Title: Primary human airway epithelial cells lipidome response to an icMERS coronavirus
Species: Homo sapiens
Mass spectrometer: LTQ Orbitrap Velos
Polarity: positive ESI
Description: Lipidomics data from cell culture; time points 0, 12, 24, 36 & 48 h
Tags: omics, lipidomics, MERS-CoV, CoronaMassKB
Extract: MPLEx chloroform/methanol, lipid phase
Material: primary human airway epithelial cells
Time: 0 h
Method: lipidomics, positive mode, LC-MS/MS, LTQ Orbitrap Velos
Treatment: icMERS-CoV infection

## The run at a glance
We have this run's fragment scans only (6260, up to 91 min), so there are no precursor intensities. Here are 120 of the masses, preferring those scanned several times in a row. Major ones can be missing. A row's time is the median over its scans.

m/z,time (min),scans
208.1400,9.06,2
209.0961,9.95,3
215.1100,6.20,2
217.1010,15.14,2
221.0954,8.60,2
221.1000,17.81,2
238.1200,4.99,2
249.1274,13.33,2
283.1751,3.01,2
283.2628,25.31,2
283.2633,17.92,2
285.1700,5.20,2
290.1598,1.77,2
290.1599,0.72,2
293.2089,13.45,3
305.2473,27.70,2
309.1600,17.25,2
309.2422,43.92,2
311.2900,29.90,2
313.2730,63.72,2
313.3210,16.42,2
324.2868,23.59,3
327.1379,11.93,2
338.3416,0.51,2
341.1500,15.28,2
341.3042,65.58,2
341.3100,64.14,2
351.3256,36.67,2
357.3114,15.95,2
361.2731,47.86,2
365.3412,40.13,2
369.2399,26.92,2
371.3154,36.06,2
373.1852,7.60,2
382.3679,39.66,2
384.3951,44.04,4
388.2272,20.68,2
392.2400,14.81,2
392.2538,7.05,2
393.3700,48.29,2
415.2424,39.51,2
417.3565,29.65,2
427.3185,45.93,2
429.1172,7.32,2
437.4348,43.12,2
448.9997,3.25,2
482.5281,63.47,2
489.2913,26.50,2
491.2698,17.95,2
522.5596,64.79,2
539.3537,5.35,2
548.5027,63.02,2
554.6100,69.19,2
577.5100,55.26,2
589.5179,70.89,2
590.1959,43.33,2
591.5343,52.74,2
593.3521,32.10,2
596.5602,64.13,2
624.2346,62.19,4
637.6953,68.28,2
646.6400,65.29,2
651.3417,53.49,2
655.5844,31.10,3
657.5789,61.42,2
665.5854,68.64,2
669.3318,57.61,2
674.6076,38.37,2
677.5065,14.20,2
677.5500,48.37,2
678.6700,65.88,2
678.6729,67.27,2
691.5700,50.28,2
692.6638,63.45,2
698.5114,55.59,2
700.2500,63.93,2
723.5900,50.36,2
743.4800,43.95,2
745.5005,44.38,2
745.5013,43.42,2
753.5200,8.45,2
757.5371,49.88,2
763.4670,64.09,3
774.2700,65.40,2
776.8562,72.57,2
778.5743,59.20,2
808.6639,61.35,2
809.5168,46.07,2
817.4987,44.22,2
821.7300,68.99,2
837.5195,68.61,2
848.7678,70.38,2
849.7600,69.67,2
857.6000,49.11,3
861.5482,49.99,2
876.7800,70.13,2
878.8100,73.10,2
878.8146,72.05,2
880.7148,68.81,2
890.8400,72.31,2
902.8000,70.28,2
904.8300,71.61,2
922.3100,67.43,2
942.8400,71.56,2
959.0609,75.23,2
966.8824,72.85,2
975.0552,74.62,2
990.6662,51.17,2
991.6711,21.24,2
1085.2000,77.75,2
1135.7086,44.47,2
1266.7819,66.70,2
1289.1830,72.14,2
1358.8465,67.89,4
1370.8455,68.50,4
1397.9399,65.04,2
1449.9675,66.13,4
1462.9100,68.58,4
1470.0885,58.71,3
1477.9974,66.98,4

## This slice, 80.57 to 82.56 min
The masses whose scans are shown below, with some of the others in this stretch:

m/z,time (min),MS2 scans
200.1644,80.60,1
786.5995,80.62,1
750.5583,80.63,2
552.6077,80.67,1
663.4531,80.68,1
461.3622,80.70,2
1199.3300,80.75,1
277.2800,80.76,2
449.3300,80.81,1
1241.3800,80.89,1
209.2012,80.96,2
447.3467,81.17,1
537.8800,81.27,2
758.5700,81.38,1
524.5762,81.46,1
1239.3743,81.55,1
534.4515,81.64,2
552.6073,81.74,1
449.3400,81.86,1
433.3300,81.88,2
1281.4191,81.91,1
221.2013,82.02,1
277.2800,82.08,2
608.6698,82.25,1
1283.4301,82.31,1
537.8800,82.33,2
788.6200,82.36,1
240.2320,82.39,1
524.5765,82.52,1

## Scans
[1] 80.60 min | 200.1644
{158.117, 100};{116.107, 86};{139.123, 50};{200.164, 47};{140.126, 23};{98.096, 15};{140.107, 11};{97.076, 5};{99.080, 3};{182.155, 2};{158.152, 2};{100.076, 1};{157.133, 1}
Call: Likely formula C11H21NO2 ([M+H]+, ion C11H22NO2+). Estimated probability 0.74.
Peak formulas, by exact mass:
200.164 precursor
158.117 C8H16NO2+
140.107 C8H14NO+
116.107 C6H14NO+
98.096 C6H12N+

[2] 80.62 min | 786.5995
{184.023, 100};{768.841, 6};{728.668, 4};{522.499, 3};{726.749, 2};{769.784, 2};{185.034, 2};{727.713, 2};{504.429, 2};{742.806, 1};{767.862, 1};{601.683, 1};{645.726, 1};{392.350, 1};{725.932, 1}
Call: The ion is C44H85NO8P+. Estimated probability 0.98. Class: Glycerophospholipids. This scan alone may not settle the call.
Peak formulas, by exact mass:
184.023 C7H6NO5+

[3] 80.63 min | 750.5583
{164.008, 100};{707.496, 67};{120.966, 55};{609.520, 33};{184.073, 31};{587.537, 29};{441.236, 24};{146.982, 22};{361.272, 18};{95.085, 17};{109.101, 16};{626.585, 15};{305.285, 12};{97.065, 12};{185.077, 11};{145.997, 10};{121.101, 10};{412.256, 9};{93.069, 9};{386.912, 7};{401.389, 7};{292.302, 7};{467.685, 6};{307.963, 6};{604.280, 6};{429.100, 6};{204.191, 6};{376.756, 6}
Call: Small ions: 121.101 C9H13+, 109.101 C8H13+, 95.085 C7H11+, 93.069 C7H9+.

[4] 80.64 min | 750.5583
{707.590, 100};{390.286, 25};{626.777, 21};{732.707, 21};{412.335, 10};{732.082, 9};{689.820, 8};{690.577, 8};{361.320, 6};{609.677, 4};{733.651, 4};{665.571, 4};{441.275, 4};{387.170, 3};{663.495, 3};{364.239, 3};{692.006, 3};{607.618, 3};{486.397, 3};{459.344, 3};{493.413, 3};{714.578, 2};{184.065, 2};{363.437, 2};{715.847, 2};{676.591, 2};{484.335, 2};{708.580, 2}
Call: Candidate ion formulas, none certain: C40H81NO9P+ 0.09.

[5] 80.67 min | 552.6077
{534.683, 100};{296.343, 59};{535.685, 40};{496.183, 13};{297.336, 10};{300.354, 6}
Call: Reads as inorganic or metal-containing ion. Estimated probability 0.80.

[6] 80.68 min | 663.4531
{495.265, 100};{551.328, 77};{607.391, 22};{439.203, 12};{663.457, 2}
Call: Likely Tris(2,4-di-tert-butylphenyl)phosphate, CC(C)(C)c1ccc(OP(=O)(Oc2ccc(C(C)(C)C)cc2C(C)(C)C)Oc2ccc(C(C)(C)C)cc2C(C)(C)C)c(C(C)(C)C)c1 (C42H63O4P, [M+H]+). Estimated probability 0.80. Class: Organic phosphoric acids and derivatives.
Peak formulas, by exact mass:
663.457 precursor
607.391 C38H56O4P+
551.328 C34H48O4P+
495.265 C30H40O4P+
439.203 C26H32O4P+
Ranked candidates for C42H63O4P [M+H]+:
0.80 Tris(2,4-di-tert-butylphenyl)phosphate, CC(C)(C)c1ccc(OP(=O)(Oc2ccc(C(C)(C)C)cc2C(C)(C)C)Oc2ccc(C(C)(C)C)cc2C(C)(C)C)c(C(C)(C)C)c1
0.04 tris(3,5-ditert-butylphenyl) phosphate, CC(C)(C)c1cc(OP(=O)(Oc2cc(C(C)(C)C)cc(C(C)(C)C)c2)Oc2cc(C(C)(C)C)cc(C(C)(C)C)c2)cc(C(C)(C)C)c1
0.16 not listed

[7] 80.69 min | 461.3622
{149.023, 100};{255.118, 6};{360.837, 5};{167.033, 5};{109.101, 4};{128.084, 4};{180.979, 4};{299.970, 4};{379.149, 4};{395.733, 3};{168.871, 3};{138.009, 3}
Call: Likely formula C29H48O4 ([M+H]+, ion C29H49O4+). This scan alone may not settle the call. Estimated probability 0.83.
Peak formulas, by exact mass:
167.033 C8H7O4+
149.023 C8H5O3+
109.101 C8H13+
Ranked candidates for C29H48O4 [M+H]+:
0.13 1-O-decyl 2-O-undecyl benzene-1,2-dicarboxylate, CCCCCCCCCCCOC(=O)c1ccccc1C(=O)OCCCCCCCCCC
0.08 2-henicosoxycarbonylbenzoic acid, CCCCCCCCCCCCCCCCCCCCCOC(=O)c1ccccc1C(=O)O
0.79 not listed

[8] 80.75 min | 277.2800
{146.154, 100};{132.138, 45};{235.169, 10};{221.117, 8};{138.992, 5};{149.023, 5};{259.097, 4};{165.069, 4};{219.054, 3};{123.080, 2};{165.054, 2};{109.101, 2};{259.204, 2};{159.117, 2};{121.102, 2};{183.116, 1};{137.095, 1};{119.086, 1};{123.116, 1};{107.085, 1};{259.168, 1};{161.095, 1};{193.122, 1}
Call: Unknown.

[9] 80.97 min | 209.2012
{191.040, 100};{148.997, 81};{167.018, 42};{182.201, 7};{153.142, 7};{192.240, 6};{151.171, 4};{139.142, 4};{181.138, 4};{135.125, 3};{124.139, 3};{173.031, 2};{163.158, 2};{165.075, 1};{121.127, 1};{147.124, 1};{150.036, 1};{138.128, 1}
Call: The ion is C13H25N2+. This scan alone may not settle the call. Much of the strong signal is not assigned to this ion.

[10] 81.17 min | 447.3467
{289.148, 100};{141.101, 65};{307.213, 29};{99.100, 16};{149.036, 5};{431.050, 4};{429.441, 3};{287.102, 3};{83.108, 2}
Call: Tentative composition C28H47O4+. This scan alone may not settle the call. Much of the strong signal is not assigned to this ion.

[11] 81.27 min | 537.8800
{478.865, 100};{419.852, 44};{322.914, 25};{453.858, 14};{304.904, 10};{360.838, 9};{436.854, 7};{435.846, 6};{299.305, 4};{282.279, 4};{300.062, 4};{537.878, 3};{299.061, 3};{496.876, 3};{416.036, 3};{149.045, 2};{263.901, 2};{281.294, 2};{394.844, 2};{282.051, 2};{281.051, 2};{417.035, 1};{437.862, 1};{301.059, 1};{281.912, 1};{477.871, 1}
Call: Reads as inorganic or metal-containing ion. Estimated probability 0.80.

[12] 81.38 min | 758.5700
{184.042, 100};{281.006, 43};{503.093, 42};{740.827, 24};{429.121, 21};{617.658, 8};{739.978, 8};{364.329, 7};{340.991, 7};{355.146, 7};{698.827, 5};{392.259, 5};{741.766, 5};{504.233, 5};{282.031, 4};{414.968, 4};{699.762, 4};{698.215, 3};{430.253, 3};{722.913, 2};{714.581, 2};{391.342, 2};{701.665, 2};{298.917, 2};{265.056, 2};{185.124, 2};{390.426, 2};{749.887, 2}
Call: Tentative composition C42H81NO8P+.

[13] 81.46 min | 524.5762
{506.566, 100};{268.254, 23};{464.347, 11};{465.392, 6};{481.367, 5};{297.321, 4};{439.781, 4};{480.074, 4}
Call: The ion is C35H74NO+. Estimated probability 0.96.
Peak formulas, by exact mass:
506.566 C35H72N+
Ranked candidates for C35H73NO [M+H]+:
0.12 N-heptadecyl-N-octadecylhydroxylamine, CCCCCCCCCCCCCCCCCCN(O)CCCCCCCCCCCCCCCCC
0.04 18-(heptadecylamino)octadecan-7-ol, CCCCCCCCCCCCCCCCCNCCCCCCCCCCCC(O)CCCCCC
0.84 not listed

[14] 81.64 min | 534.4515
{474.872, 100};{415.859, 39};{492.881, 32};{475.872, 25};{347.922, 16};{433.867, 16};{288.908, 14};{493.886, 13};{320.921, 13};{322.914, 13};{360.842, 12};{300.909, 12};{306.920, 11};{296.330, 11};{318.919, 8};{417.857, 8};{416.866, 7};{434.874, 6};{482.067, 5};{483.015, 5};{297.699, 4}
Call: Tentative composition C33H60NO4+. This scan alone may not settle the call.

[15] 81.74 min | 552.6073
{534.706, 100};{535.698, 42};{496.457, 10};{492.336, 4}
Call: Tentative composition C37H78NO+.

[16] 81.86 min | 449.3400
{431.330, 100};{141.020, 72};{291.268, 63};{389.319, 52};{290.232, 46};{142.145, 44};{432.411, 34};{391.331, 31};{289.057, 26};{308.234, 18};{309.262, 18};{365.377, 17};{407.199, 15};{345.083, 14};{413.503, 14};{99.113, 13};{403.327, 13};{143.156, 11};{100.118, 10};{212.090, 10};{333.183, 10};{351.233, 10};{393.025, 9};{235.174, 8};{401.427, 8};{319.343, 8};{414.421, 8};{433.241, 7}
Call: Losses from the precursor: H2O to 431.330, C2H4O2 to 389.319.

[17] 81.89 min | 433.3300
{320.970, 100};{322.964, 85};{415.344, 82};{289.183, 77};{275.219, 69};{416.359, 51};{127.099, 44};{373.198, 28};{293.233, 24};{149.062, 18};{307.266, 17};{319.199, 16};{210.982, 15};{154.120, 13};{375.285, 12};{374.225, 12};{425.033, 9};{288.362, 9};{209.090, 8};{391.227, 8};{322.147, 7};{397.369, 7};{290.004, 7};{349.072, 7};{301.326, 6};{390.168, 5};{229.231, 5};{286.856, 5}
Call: Tentative composition C27H45O4+. Much of the strong signal is not assigned to this ion.

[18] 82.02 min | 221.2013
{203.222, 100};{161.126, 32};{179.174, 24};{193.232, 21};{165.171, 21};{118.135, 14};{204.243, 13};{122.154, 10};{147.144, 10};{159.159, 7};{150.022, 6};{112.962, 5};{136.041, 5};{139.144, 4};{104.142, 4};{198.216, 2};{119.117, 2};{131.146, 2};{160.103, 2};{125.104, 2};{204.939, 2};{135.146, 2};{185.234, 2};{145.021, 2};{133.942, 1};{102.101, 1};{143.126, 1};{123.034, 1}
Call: No annotation.

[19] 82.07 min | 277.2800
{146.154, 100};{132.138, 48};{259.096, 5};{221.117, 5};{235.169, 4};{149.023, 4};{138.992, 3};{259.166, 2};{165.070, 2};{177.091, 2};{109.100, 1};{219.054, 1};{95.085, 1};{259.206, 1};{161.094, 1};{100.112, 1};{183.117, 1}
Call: No annotation.

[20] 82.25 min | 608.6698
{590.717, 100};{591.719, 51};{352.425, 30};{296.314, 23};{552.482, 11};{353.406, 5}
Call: Tentative composition C41H86NO+.

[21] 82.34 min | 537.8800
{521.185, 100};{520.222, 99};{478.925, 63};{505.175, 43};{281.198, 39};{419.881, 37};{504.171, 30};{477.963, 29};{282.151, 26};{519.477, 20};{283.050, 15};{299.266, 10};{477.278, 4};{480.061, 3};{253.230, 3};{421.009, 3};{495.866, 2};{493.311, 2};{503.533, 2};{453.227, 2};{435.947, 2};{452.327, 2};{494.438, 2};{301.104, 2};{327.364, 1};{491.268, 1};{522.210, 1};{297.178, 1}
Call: Reads as inorganic or metal-containing ion. This scan alone may not settle the call. Estimated probability 0.78.

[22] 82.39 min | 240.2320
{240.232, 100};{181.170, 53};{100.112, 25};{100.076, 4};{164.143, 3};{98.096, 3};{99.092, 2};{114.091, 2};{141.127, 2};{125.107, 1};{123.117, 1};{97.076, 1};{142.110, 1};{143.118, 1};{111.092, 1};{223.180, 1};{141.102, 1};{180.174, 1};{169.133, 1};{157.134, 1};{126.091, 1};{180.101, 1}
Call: Tentative composition C15H30NO+.

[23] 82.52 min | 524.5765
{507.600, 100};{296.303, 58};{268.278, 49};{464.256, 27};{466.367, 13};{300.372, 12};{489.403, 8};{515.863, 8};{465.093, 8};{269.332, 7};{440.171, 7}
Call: Tentative composition C35H74NO+.

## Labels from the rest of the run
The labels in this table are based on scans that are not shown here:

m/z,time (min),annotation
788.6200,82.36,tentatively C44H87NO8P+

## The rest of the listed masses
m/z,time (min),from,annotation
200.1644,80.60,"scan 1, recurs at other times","probably C11H21NO2 [M+H]+ (perhaps background, or a peak's tail)"
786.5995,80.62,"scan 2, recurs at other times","probably C44H85NO8P+ (perhaps background, or a peak's tail)"
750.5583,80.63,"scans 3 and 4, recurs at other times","unknown (perhaps background, or a peak's tail)"
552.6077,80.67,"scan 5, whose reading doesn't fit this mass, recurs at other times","unknown (perhaps background, or a peak's tail)"
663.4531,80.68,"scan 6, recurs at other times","likely Tris(2,4-di-tert-butylphenyl)phosphate, C42H63O4P [M+H]+, usually a lab contaminant (perhaps background, or a peak's tail)"
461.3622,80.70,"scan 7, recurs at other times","probably C29H48O4 [M+H]+ (perhaps background, or a peak's tail)"
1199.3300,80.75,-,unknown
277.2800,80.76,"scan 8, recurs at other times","unknown (perhaps background, or a peak's tail)"
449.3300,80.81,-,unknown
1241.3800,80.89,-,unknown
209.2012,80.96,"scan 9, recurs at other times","probably C13H25N2+ (the spectrum may be mixed) (perhaps background, or a peak's tail)"
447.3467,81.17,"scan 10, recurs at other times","tentatively C28H47O4+ (the spectrum may be mixed) (perhaps background, or a peak's tail)"
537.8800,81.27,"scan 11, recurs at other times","probably an inorganic or metal-containing ion (perhaps background, or a peak's tail)"
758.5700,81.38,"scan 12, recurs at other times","tentatively C42H81NO8P+ (perhaps background, or a peak's tail)"
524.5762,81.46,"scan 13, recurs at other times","C35H74NO+ (perhaps background, or a peak's tail)"
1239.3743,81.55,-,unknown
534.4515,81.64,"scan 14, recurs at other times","tentatively C33H60NO4+ (perhaps background, or a peak's tail)"
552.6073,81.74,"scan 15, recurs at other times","tentatively C37H78NO+ (perhaps background, or a peak's tail)"
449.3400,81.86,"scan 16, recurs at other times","unknown (perhaps background, or a peak's tail)"
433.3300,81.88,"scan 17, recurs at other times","tentatively C27H45O4+ (the spectrum may be mixed) (perhaps background, or a peak's tail)"
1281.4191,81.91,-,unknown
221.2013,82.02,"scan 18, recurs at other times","unknown (perhaps background, or a peak's tail)"
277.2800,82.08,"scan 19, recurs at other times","unknown (perhaps background, or a peak's tail)"
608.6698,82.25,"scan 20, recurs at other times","tentatively C41H86NO+ (perhaps background, or a peak's tail)"
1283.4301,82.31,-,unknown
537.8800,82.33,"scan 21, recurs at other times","probably an inorganic or metal-containing ion (perhaps background, or a peak's tail)"
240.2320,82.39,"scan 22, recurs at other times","tentatively C15H30NO+ (perhaps background, or a peak's tail)"
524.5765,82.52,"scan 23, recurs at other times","tentatively C35H74NO+ (perhaps background, or a peak's tail)"